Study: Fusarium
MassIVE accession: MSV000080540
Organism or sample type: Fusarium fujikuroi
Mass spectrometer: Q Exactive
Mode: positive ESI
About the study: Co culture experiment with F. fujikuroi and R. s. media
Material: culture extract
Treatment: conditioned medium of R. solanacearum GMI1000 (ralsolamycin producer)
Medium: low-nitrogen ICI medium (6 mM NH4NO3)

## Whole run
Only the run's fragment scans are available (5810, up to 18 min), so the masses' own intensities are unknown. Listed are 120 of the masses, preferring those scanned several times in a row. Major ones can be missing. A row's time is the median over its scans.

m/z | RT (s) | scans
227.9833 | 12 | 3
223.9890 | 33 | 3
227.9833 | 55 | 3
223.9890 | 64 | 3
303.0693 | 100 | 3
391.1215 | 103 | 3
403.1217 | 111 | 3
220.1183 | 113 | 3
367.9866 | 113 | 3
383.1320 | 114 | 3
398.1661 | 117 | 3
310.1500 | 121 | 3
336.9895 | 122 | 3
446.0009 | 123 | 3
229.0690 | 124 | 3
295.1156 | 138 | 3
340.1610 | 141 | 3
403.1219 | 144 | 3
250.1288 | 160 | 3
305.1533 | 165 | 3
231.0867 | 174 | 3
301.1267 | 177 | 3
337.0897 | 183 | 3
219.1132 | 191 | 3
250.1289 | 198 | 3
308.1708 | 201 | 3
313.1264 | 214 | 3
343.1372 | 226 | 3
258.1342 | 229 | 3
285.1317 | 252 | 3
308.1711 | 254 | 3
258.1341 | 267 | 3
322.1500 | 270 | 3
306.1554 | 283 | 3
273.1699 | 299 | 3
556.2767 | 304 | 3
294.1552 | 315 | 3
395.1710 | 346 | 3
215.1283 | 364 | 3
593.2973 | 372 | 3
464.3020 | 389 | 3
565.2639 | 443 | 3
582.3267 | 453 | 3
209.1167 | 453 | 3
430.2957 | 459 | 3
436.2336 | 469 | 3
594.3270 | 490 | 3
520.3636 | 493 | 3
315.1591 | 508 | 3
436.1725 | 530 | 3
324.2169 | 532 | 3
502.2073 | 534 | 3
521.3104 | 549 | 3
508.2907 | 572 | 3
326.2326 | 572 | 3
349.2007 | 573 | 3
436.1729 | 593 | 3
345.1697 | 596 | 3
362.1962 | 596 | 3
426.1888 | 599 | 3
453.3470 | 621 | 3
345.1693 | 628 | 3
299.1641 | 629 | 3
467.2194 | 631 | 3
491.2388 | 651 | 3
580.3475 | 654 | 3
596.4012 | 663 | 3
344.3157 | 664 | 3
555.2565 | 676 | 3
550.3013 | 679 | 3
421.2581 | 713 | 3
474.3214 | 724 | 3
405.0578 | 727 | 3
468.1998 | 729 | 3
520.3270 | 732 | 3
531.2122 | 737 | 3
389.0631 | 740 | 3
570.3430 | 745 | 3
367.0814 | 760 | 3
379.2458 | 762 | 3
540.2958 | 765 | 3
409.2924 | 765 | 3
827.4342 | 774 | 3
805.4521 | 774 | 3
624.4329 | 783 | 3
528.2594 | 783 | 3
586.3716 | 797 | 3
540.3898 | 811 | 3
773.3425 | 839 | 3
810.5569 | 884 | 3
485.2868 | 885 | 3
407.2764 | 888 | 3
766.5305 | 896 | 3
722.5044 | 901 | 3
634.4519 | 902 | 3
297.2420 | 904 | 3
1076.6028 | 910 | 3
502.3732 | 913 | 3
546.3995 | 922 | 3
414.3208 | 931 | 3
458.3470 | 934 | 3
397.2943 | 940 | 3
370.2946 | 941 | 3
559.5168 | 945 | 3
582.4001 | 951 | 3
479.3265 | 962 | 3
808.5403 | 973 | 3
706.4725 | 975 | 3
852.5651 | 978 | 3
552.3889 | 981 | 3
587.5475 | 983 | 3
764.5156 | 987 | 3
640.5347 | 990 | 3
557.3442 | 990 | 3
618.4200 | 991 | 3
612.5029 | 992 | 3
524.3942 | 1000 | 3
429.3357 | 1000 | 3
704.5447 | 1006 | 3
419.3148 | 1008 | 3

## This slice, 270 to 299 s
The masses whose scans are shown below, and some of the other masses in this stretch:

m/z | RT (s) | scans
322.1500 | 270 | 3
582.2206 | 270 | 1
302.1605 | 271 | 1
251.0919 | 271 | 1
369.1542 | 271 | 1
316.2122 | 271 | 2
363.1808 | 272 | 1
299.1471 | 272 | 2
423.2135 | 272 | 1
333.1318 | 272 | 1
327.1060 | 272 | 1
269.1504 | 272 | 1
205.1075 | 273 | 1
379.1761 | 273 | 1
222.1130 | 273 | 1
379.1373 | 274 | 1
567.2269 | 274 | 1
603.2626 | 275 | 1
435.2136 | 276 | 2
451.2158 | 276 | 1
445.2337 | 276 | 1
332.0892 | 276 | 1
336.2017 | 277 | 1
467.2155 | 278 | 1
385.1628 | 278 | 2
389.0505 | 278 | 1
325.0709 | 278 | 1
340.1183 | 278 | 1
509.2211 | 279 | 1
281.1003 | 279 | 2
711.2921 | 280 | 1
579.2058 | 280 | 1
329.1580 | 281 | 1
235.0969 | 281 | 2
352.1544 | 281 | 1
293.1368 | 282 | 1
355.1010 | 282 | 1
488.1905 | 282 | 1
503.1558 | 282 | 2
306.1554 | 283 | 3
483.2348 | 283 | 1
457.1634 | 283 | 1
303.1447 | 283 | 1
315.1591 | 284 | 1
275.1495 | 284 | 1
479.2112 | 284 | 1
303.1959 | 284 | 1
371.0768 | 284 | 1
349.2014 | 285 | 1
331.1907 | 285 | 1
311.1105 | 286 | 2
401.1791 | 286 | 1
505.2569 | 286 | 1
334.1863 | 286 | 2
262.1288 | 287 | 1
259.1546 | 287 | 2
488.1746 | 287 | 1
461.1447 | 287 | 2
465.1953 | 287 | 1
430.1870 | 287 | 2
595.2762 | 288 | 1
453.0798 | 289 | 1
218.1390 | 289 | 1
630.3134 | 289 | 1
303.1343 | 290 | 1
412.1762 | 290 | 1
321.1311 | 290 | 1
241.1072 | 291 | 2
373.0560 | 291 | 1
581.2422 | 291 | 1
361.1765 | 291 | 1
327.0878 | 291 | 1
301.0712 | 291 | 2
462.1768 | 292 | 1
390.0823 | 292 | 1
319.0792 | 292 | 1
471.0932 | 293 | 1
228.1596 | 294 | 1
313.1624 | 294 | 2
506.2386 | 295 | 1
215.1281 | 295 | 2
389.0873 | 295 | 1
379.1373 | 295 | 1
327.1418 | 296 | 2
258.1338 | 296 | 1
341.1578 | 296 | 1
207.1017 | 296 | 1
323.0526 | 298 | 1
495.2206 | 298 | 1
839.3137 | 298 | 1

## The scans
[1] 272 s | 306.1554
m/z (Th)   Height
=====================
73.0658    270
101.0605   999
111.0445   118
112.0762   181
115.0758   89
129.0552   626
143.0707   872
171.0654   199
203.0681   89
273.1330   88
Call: Tentative composition C13H24NO7+.
Peak formulas, by exact mass: 73.0658: C4H9O+; 101.0605: C5H9O2+; 111.0445: C6H7O2+ (loss of C7H17NO5); 115.0758: C6H11O2+ (loss of C7H13NO5); 129.0552: C6H9O3+ (loss of C7H15NO4); 143.0707: C7H11O3+ (loss of C6H13NO4); 171.0654: C8H11O4+ (loss of C5H13NO3)

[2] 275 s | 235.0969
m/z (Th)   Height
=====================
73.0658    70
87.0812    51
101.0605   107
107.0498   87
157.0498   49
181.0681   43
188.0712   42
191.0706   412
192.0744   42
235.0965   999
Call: C13H15O4+; most likely C13H14O4 as [M+H]+. No structure assigned.
Peak formulas, by exact mass: 73.0658: C4H9O+ (loss of C9H6O3); 87.0812: C5H11O+ (loss of C8H4O3); 101.0605: C5H9O2+ (loss of C8H6O2); 107.0498: C7H7O+ (loss of C6H8O3); 157.0498: C7H9O4+ (loss of C6H6); 191.0706: C11H11O3+ (loss of C2H4O); 235.0965: C13H15O4+ (precursor)

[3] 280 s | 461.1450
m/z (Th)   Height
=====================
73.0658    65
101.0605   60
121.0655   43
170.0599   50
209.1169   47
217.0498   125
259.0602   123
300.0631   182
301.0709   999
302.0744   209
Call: Small ions: 101.0605 C5H9O2+, 73.0658 C4H9O+. Ranked ion formulas (unconfirmed): C24H21N4O6+ 0.19.

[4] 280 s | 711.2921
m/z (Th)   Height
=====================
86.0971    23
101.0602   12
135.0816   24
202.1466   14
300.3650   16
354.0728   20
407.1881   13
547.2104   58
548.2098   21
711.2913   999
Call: Small ions: 101.0602 C5H9O2+, 86.0971 C5H12N+. Commonly read as 86.0971 (leucine or isoleucine immonium), though other structures fit. Ranked ion formulas (unconfirmed): C28H47N4O17+ 0.37.

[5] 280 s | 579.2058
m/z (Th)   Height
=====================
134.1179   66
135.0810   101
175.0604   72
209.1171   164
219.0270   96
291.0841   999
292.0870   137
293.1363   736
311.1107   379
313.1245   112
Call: Small ions: 134.1179 C6H16NO2+.

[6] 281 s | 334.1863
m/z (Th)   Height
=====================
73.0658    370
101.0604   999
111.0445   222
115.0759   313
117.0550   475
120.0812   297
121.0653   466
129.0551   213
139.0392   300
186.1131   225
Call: Tentative composition C15H28NO7+. A better scan would help confirm this.
Peak formulas, by exact mass: 73.0658: C4H9O+; 101.0604: C5H9O2+; 111.0445: C6H7O2+; 115.0759: C6H11O2+; 117.0550: C5H9O3+; 129.0551: C6H9O3+; 139.0392: C7H7O3+; 186.1131: C9H16NO3+ (loss of C6H12O4)

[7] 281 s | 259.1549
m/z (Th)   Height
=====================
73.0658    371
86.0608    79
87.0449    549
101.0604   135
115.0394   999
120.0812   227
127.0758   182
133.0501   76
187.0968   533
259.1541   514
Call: Ranked ion formulas (unconfirmed): C13H23O5+ 0.59. The first would be C13H22O5 as [M+H]+. Under C13H23O5+: assigned ions: 187.0968 C9H15O4+, 133.0501 C5H9O4+, 127.0758 C7H11O2+, 115.0394 C5H7O3+, 101.0604 C5H9O2+, 87.0449 C4H7O2+, 73.0658 C4H9O+.

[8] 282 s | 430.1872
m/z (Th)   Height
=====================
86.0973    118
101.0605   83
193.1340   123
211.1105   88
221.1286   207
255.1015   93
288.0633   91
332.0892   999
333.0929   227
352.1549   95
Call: Probably not a sample metabolite as such: calcium adduct ion, CaC17H32N3O7+.

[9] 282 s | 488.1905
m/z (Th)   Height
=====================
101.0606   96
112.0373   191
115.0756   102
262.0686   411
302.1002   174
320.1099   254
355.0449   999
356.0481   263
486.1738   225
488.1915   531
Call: Small ions: 101.0606 C5H9O2+.

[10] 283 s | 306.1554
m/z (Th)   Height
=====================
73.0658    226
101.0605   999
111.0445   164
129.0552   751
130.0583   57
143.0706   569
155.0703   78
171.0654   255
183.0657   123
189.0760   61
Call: Tentative composition C13H24NO7+.
Peak formulas, by exact mass: 73.0658: C4H9O+; 101.0605: C5H9O2+; 111.0445: C6H7O2+ (loss of C7H17NO5); 129.0552: C6H9O3+ (loss of C7H15NO4); 143.0706: C7H11O3+ (loss of C6H13NO4); 155.0703: C8H11O3+ (loss of C5H13NO4); 171.0654: C8H11O4+ (loss of C5H13NO3); 189.0760: C8H13O5+ (loss of C5H11NO2)

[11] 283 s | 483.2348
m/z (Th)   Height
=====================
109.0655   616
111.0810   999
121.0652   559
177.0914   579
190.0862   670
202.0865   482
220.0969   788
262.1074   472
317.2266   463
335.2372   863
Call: Small ions: 111.0810 C7H11O+, 109.0655 C7H9O+.

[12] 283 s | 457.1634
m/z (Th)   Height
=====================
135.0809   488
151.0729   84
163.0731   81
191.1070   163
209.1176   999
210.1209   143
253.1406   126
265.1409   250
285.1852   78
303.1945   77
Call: No confident match or formula.

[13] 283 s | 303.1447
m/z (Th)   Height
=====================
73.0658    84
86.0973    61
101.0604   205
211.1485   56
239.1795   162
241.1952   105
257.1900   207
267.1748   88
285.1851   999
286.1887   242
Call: Small ions: 101.0604 C5H9O2+, 86.0973 C5H12N+, 73.0658 C4H9O+.

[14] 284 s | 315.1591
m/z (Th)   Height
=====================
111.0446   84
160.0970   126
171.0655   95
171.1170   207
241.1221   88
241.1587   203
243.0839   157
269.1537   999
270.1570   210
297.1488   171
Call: The ion is C19H23O4+.
Peak formulas, by exact mass: 111.0446: C6H7O2+; 171.0655: C8H11O4+ (loss of C11H12); 171.1170: C13H15+ (loss of C6H8O4); 241.1221: C16H17O2+ (loss of C3H6O2); 241.1587: C17H21O+ (loss of C2H2O3); 269.1537: C18H21O2+ (loss of CH2O2); 297.1488: C19H21O3+ (loss of H2O)

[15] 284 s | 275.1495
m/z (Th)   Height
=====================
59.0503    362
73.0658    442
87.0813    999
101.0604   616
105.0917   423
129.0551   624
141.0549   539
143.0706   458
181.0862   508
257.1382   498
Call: Ranked ion formulas (unconfirmed): C13H23O6+ 0.86. The first would be C13H22O6 as [M+H]+. Under C13H23O6+: fragments: 257.1382 C13H21O5+, 181.0862 C10H13O3+, 143.0706 C7H11O3+, 141.0549 C7H9O3+, 129.0551 C6H9O3+, 105.0917 C5H13O2+, 101.0604 C5H9O2+, 87.0813 C5H11O+, 73.0658 C4H9O+, 59.0503 C3H7O+.

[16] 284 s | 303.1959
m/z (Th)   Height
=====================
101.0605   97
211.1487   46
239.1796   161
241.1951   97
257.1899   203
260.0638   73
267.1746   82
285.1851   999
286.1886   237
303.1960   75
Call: The ion is C19H27O3+.
Peak formulas, by exact mass: 101.0605: C5H9O2+; 211.1487: C16H19+ (loss of C3H8O3); 239.1796: C18H23+ (loss of CH2O2 + H2O); 241.1951: C18H25+ (loss of CH2O3); 257.1899: C18H25O+ (loss of CH2O2); 267.1746: C19H23O+ (loss of 2 H2O); 285.1851: C19H25O2+ (loss of H2O); 303.1960: C19H27O3+ (precursor)

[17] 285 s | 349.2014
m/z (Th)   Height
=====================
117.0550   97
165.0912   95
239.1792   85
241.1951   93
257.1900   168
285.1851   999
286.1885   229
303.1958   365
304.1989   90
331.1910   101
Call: C20H29O5+; most likely C20H28O5 as [M+H]+. No structure assigned.
Peak formulas, by exact mass: 117.0550: C5H9O3+; 165.0912: C10H13O2+ (loss of C10H16O3); 239.1792: C18H23+ (loss of C2H6O5); 241.1951: C18H25+ (loss of C2H4O5); 257.1900: C18H25O+ (loss of C2H4O4); 285.1851: C19H25O2+ (loss of CH2O2 + H2O); 303.1958: C19H27O3+ (loss of CH2O2); 331.1910: C20H27O4+ (loss of H2O)

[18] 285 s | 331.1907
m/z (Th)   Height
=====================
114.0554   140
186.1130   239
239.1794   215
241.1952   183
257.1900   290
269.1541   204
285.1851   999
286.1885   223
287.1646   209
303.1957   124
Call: C20H27O4+; most likely C20H26O4 as [M+H]+. No structure assigned.
Structure candidates, most likely first: Gibberellin A14, C=C1CC23CC1CCC2C1(C)CCC(O)C(C)(C(=O)O)C1C3C(=O)O as [M+H-H2O]+: 0.07; C=C1CC23CC1CCC2C12CCCC(C)(COC1=O)C2C3C(=O)O as [M+H]+: 0.04; not listed: 0.89
Peak formulas, by exact mass: 239.1794: C18H23+ (loss of C2H4O4); 241.1952: C18H25+ (loss of C2H2O4); 257.1900: C18H25O+ (loss of C2H2O3); 269.1541: C18H21O2+ (loss of C2H6O2); 285.1851: C19H25O2+ (loss of CH2O2); 287.1646: C18H23O3+ (loss of C2H4O); 303.1957: C19H27O3+ (loss of CO)

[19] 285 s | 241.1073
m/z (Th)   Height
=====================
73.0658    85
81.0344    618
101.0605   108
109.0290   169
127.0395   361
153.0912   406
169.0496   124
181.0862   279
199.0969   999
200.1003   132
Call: The ion is C12H17O5+. Another ion of the same compound would help confirm this.
Peak formulas, by exact mass: 73.0658: C4H9O+ (loss of C8H8O4); 81.0344: C5H5O+ (loss of C7H12O4); 101.0605: C5H9O2+ (loss of C7H8O3); 109.0290: C6H5O2+ (loss of C6H12O3); 127.0395: C6H7O3+ (loss of C6H10O2); 153.0912: C9H13O2+ (loss of C3H4O3); 169.0496: C8H9O4+ (loss of C4H8O); 181.0862: C10H13O3+ (loss of C2H4O2); 199.0969: C10H15O4+ (loss of C2H2O)

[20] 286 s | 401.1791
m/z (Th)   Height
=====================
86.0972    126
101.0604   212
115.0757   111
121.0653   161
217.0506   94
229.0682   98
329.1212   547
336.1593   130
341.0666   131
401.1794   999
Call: Small ions: 115.0757 C6H11O2+, 101.0604 C5H9O2+, 86.0972 C5H12N+. Commonly read as 86.0972 (leucine or isoleucine immonium), though other structures fit.

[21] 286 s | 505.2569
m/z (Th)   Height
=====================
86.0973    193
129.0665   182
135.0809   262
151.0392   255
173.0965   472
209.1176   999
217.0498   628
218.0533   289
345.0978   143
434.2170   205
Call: Small ions: 129.0665 C5H9N2O2+, 86.0973 C5H12N+. Commonly read as 86.0973 (leucine or isoleucine immonium), though other structures fit.

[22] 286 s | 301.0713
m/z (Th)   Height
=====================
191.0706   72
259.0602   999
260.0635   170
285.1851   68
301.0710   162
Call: Tentative composition C16H13O6+.
Peak formulas, by exact mass: 259.0602: C14H11O5+ (loss of C2H2O); 301.0710: C16H13O6+ (precursor)

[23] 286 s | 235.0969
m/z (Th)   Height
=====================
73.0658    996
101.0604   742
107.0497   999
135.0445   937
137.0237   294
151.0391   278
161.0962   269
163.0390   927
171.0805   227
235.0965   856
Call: The ion is C13H15O4+.
Peak formulas, by exact mass: 73.0658: C4H9O+ (loss of C9H6O3); 101.0604: C5H9O2+ (loss of C8H6O2); 107.0497: C7H7O+ (loss of C6H8O3); 135.0445: C8H7O2+ (loss of C5H8O2); 137.0237: C7H5O3+ (loss of C6H10O); 151.0391: C8H7O3+ (loss of C5H8O); 161.0962: C11H13O+ (loss of C2H2O3); 163.0390: C9H7O3+ (loss of C4H8O); 171.0805: C12H11O+ (loss of CH2O2 + H2O); 235.0965: C13H15O4+ (precursor)

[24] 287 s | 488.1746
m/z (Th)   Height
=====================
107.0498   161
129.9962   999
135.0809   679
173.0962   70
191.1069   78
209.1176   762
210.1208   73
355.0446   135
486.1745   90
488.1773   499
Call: Small ions: 107.0498 C7H7O+.

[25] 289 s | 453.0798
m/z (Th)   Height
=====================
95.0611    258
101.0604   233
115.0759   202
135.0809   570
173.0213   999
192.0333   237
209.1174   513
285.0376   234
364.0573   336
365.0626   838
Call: Small ions: 115.0759 C6H11O2+, 101.0604 C5H9O2+, 95.0611 C5H7N2+.

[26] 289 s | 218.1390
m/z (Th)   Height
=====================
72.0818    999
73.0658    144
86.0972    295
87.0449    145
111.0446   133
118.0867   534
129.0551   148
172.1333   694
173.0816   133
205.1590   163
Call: The ion is C10H20NO4+. Class: Carboxylic acids and derivatives.
Peak formulas, by exact mass: 72.0818: C4H10N+ (loss of C6H10O4); 73.0658: C4H9O+ (loss of C6H11NO3); 86.0972: C5H12N+ (loss of C5H8O4); 87.0449: C4H7O2+ (loss of C6H13NO2); 111.0446: C6H7O2+; 118.0867: C5H12NO2+ (loss of C5H8O2); 129.0551: C6H9O3+ (loss of C4H11NO); 172.1333: C9H18NO2+ (loss of CH2O2); 173.0816: C8H13O4+ (loss of C2H7N)

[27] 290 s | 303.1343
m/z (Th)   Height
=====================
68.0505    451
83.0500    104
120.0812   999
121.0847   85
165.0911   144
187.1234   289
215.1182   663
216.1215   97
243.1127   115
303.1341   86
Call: C16H19N2O4+; most likely C16H18N2O4 as [M+H]+. No structure assigned.
Peak formulas, by exact mass: 68.0505: C4H6N+; 83.0500: C5H7O+; 120.0812: C8H10N+ (loss of C8H9NO4); 165.0911: C10H13O2+ (loss of C6H6N2O2); 187.1234: C12H15N2+ (loss of C4H4O4); 215.1182: C13H15N2O+ (loss of C3H4O3); 243.1127: C14H15N2O2+ (loss of C2H4O2); 303.1341: C16H19N2O4+ (precursor)

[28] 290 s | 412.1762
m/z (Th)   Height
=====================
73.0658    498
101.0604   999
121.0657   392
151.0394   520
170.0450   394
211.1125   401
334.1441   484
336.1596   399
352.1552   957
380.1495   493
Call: Mass differences fit C2H4O2 to 352.1552. Ranked ion formulas (unconfirmed): C23H26NO6+ 0.61. The first would be C23H25NO6 as [M+H]+. Under C23H26NO6+: assigned ions: 380.1495 C22H22NO5+, 352.1552 C21H22NO4+, 336.1596 C21H22NO3+, 334.1441 C21H20NO3+, 211.1125 C15H15O+, 170.0450 C7H8NO4+, 151.0394 C8H7O3+, 101.0604 C5H9O2+, 73.0658 C4H9O+.

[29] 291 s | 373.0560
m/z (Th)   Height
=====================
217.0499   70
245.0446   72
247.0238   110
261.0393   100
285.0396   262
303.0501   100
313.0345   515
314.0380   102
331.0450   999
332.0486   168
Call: Tentative composition C18H13O9+.
Peak formulas, by exact mass: 217.0499: C12H9O4+ (loss of C6H4O5); 245.0446: C13H9O5+ (loss of C5H4O4); 247.0238: C12H7O6+ (loss of C6H6O3); 261.0393: C13H9O6+ (loss of C5H4O3); 285.0396: C15H9O6+ (loss of C3H4O3); 303.0501: C15H11O7+ (loss of C3H2O2); 313.0345: C16H9O7+ (loss of C2H4O2); 331.0450: C16H11O8+ (loss of C2H2O)

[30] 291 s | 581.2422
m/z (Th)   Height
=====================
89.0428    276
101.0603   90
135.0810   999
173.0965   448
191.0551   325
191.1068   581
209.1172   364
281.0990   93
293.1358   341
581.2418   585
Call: Small ions: 101.0603 C5H9O2+.

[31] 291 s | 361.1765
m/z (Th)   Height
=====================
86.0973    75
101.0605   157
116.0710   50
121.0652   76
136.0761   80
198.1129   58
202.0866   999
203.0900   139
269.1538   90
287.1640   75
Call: Tentative composition C19H25N2O5+.
Peak formulas, by exact mass: 86.0973: C5H12N+; 101.0605: C5H9O2+; 116.0710: C5H10NO2+; 136.0761: C8H10NO+; 198.1129: C10H16NO3+ (loss of C9H9NO2); 202.0866: C12H12NO2+ (loss of C7H13NO3); 269.1538: C18H21O2+ (loss of CH4N2O3); 287.1640: C18H23O3+ (loss of CH2N2O2)

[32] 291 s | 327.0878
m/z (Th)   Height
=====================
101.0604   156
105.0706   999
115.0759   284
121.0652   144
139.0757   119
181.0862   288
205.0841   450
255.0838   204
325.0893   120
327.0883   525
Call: Small ions: 115.0759 C6H11O2+, 105.0706 C8H9+, 101.0604 C5H9O2+.

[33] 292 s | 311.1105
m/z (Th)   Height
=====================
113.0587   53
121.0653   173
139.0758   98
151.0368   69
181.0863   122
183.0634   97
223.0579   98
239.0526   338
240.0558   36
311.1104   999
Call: Tentative composition C13H20NaO7+. The call may need more than this one scan.
Peak formulas, by exact mass: 139.0758: C8H11O2+ (loss of C5H9NaO5); 151.0368: C6H8NaO3+ (loss of C7H12O4); 181.0863: C10H13O3+ (loss of C3H7NaO4); 183.0634: C7H12NaO4+ (loss of C6H8O3); 223.0579: C9H12NaO5+ (loss of C4H8O2); 239.0526: C9H12NaO6+ (loss of C4H8O); 311.1104: C13H20NaO7+ (precursor)

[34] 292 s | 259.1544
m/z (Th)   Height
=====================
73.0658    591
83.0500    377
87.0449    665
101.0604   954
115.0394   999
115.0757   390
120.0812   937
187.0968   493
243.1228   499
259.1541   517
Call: Small ions: 120.0812 C8H10N+, 115.0757 C6H11O2+, 115.0394 C5H7O3+, 101.0604 C5H9O2+, 87.0449 C4H7O2+, 83.0500 C5H7O+, 73.0658 C4H9O+. Commonly read as 120.0812 (phenylalanine immonium), though other structures fit.

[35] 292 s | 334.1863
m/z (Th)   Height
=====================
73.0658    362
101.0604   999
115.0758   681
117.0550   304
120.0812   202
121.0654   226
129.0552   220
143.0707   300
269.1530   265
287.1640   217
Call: Tentative composition C15H28NO7+. A better scan would help confirm this.
Peak formulas, by exact mass: 73.0658: C4H9O+; 101.0604: C5H9O2+; 115.0758: C6H11O2+; 117.0550: C5H9O3+; 129.0552: C6H9O3+; 143.0707: C7H11O3+ (loss of C8H17NO4)

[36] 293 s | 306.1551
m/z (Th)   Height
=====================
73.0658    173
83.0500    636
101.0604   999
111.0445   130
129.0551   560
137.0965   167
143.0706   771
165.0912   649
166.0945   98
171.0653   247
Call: Tentative composition C13H24NO7+.
Peak formulas, by exact mass: 73.0658: C4H9O+; 83.0500: C5H7O+; 101.0604: C5H9O2+; 111.0445: C6H7O2+ (loss of C7H17NO5); 129.0551: C6H9O3+ (loss of C7H15NO4); 137.0965: C9H13O+ (loss of C4H11NO6); 143.0706: C7H11O3+ (loss of C6H13NO4); 165.0912: C10H13O2+; 171.0653: C8H11O4+ (loss of C5H13NO3)

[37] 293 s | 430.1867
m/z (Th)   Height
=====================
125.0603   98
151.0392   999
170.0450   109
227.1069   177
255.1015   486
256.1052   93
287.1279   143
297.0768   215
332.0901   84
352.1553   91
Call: Probably not a sample metabolite as such: calcium adduct ion, CaC17H32N3O7+.

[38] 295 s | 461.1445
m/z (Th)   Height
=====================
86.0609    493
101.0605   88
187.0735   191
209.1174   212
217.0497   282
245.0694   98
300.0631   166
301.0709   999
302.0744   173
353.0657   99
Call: Small ions: 101.0605 C5H9O2+, 86.0609 C4H8NO+.

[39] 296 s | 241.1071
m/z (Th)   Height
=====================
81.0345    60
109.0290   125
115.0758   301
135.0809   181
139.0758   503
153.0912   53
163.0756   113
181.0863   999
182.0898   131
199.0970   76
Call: Tentative composition C12H17O5+.
Peak formulas, by exact mass: 81.0345: C5H5O+ (loss of C7H12O4); 109.0290: C6H5O2+ (loss of C6H12O3); 115.0758: C6H11O2+ (loss of C6H6O3); 139.0758: C8H11O2+ (loss of C4H6O3); 153.0912: C9H13O2+ (loss of C3H4O3); 163.0756: C10H11O2+ (loss of C2H6O3); 181.0863: C10H13O3+ (loss of C2H4O2); 199.0970: C10H15O4+ (loss of C2H2O)

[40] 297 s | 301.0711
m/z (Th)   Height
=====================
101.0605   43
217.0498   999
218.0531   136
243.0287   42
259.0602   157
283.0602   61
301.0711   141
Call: Tentative composition C16H13O6+.
Peak formulas, by exact mass: 217.0498: C12H9O4+ (loss of C4H4O2); 243.0287: C13H7O5+ (loss of C3H6O); 259.0602: C14H11O5+ (loss of C2H2O); 283.0602: C16H11O5+ (loss of H2O); 301.0711: C16H13O6+ (precursor)

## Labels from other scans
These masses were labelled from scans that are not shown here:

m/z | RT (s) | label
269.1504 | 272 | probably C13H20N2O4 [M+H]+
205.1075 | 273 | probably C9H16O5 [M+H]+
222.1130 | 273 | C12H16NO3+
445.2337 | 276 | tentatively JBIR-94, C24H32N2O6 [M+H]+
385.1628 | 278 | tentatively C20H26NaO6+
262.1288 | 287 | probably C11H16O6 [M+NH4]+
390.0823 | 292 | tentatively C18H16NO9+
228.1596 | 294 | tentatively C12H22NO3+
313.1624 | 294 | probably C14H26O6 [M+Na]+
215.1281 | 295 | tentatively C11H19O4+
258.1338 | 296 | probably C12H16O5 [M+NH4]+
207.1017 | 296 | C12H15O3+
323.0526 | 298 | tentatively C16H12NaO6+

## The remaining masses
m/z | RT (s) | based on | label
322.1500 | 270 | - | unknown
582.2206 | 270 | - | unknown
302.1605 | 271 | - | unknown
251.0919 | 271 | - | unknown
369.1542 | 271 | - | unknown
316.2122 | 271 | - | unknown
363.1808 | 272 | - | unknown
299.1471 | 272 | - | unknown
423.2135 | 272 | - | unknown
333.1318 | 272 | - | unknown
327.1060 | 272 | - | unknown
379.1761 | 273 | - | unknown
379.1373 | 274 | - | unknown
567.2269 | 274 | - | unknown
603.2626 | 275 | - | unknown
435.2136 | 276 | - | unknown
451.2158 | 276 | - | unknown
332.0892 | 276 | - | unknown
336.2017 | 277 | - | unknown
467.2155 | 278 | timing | probably [M+Na]+ of the molecule that gives 445.2337 (tentatively JBIR-94)
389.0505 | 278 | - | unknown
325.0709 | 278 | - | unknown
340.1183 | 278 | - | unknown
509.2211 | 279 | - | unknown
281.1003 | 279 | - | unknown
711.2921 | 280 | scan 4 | unknown
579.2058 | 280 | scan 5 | unknown
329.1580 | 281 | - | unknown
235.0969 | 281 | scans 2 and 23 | probably C13H14O4 [M+H]+
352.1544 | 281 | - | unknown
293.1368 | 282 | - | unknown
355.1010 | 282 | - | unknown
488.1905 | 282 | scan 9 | unknown
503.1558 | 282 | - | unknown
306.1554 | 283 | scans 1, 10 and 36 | tentatively C13H24NO7+
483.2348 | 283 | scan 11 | unknown
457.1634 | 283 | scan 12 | unknown
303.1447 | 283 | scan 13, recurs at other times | unknown (perhaps background, or a peak's tail)
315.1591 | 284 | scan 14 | C19H23O4+
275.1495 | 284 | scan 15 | unknown
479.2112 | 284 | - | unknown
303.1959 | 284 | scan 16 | C19H27O3+
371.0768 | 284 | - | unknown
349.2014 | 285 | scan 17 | probably C20H28O5 [M+H]+
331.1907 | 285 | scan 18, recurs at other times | probably C20H26O4 [M+H]+ (perhaps background, or a peak's tail)
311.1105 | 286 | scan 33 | tentatively C13H20NaO7+
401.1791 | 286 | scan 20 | unknown
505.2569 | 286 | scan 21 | unknown
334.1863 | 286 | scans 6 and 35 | tentatively C15H28NO7+
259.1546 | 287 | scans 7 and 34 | unknown
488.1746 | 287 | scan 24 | unknown
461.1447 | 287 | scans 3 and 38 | unknown
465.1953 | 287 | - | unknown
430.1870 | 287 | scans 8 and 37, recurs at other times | probably a calcium adduct ion (perhaps background, or a peak's tail)
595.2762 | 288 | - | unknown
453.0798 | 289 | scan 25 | unknown
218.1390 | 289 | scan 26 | C10H20NO4+
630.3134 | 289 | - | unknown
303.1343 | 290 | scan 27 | probably C16H18N2O4 [M+H]+
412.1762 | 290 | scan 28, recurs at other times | unknown (perhaps background, or a peak's tail)
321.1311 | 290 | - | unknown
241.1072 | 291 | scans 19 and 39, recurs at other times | probably C12H17O5+ (perhaps background, or a peak's tail)
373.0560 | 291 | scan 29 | tentatively C18H13O9+
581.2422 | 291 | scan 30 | unknown
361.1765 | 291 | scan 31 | tentatively C19H25N2O5+
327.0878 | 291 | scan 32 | unknown
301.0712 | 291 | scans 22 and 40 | tentatively C16H13O6+
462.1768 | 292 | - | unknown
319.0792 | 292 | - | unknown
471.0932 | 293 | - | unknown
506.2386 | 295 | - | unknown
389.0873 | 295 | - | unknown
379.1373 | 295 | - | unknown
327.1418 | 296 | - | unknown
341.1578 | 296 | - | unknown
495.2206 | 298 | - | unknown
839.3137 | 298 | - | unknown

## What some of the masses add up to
- At 276 s, 2 masses probably come from one molecule, tentatively JBIR-94 (C24H32N2O6): 445.2337 [M+H]+ and 467.2155 [M+Na]+.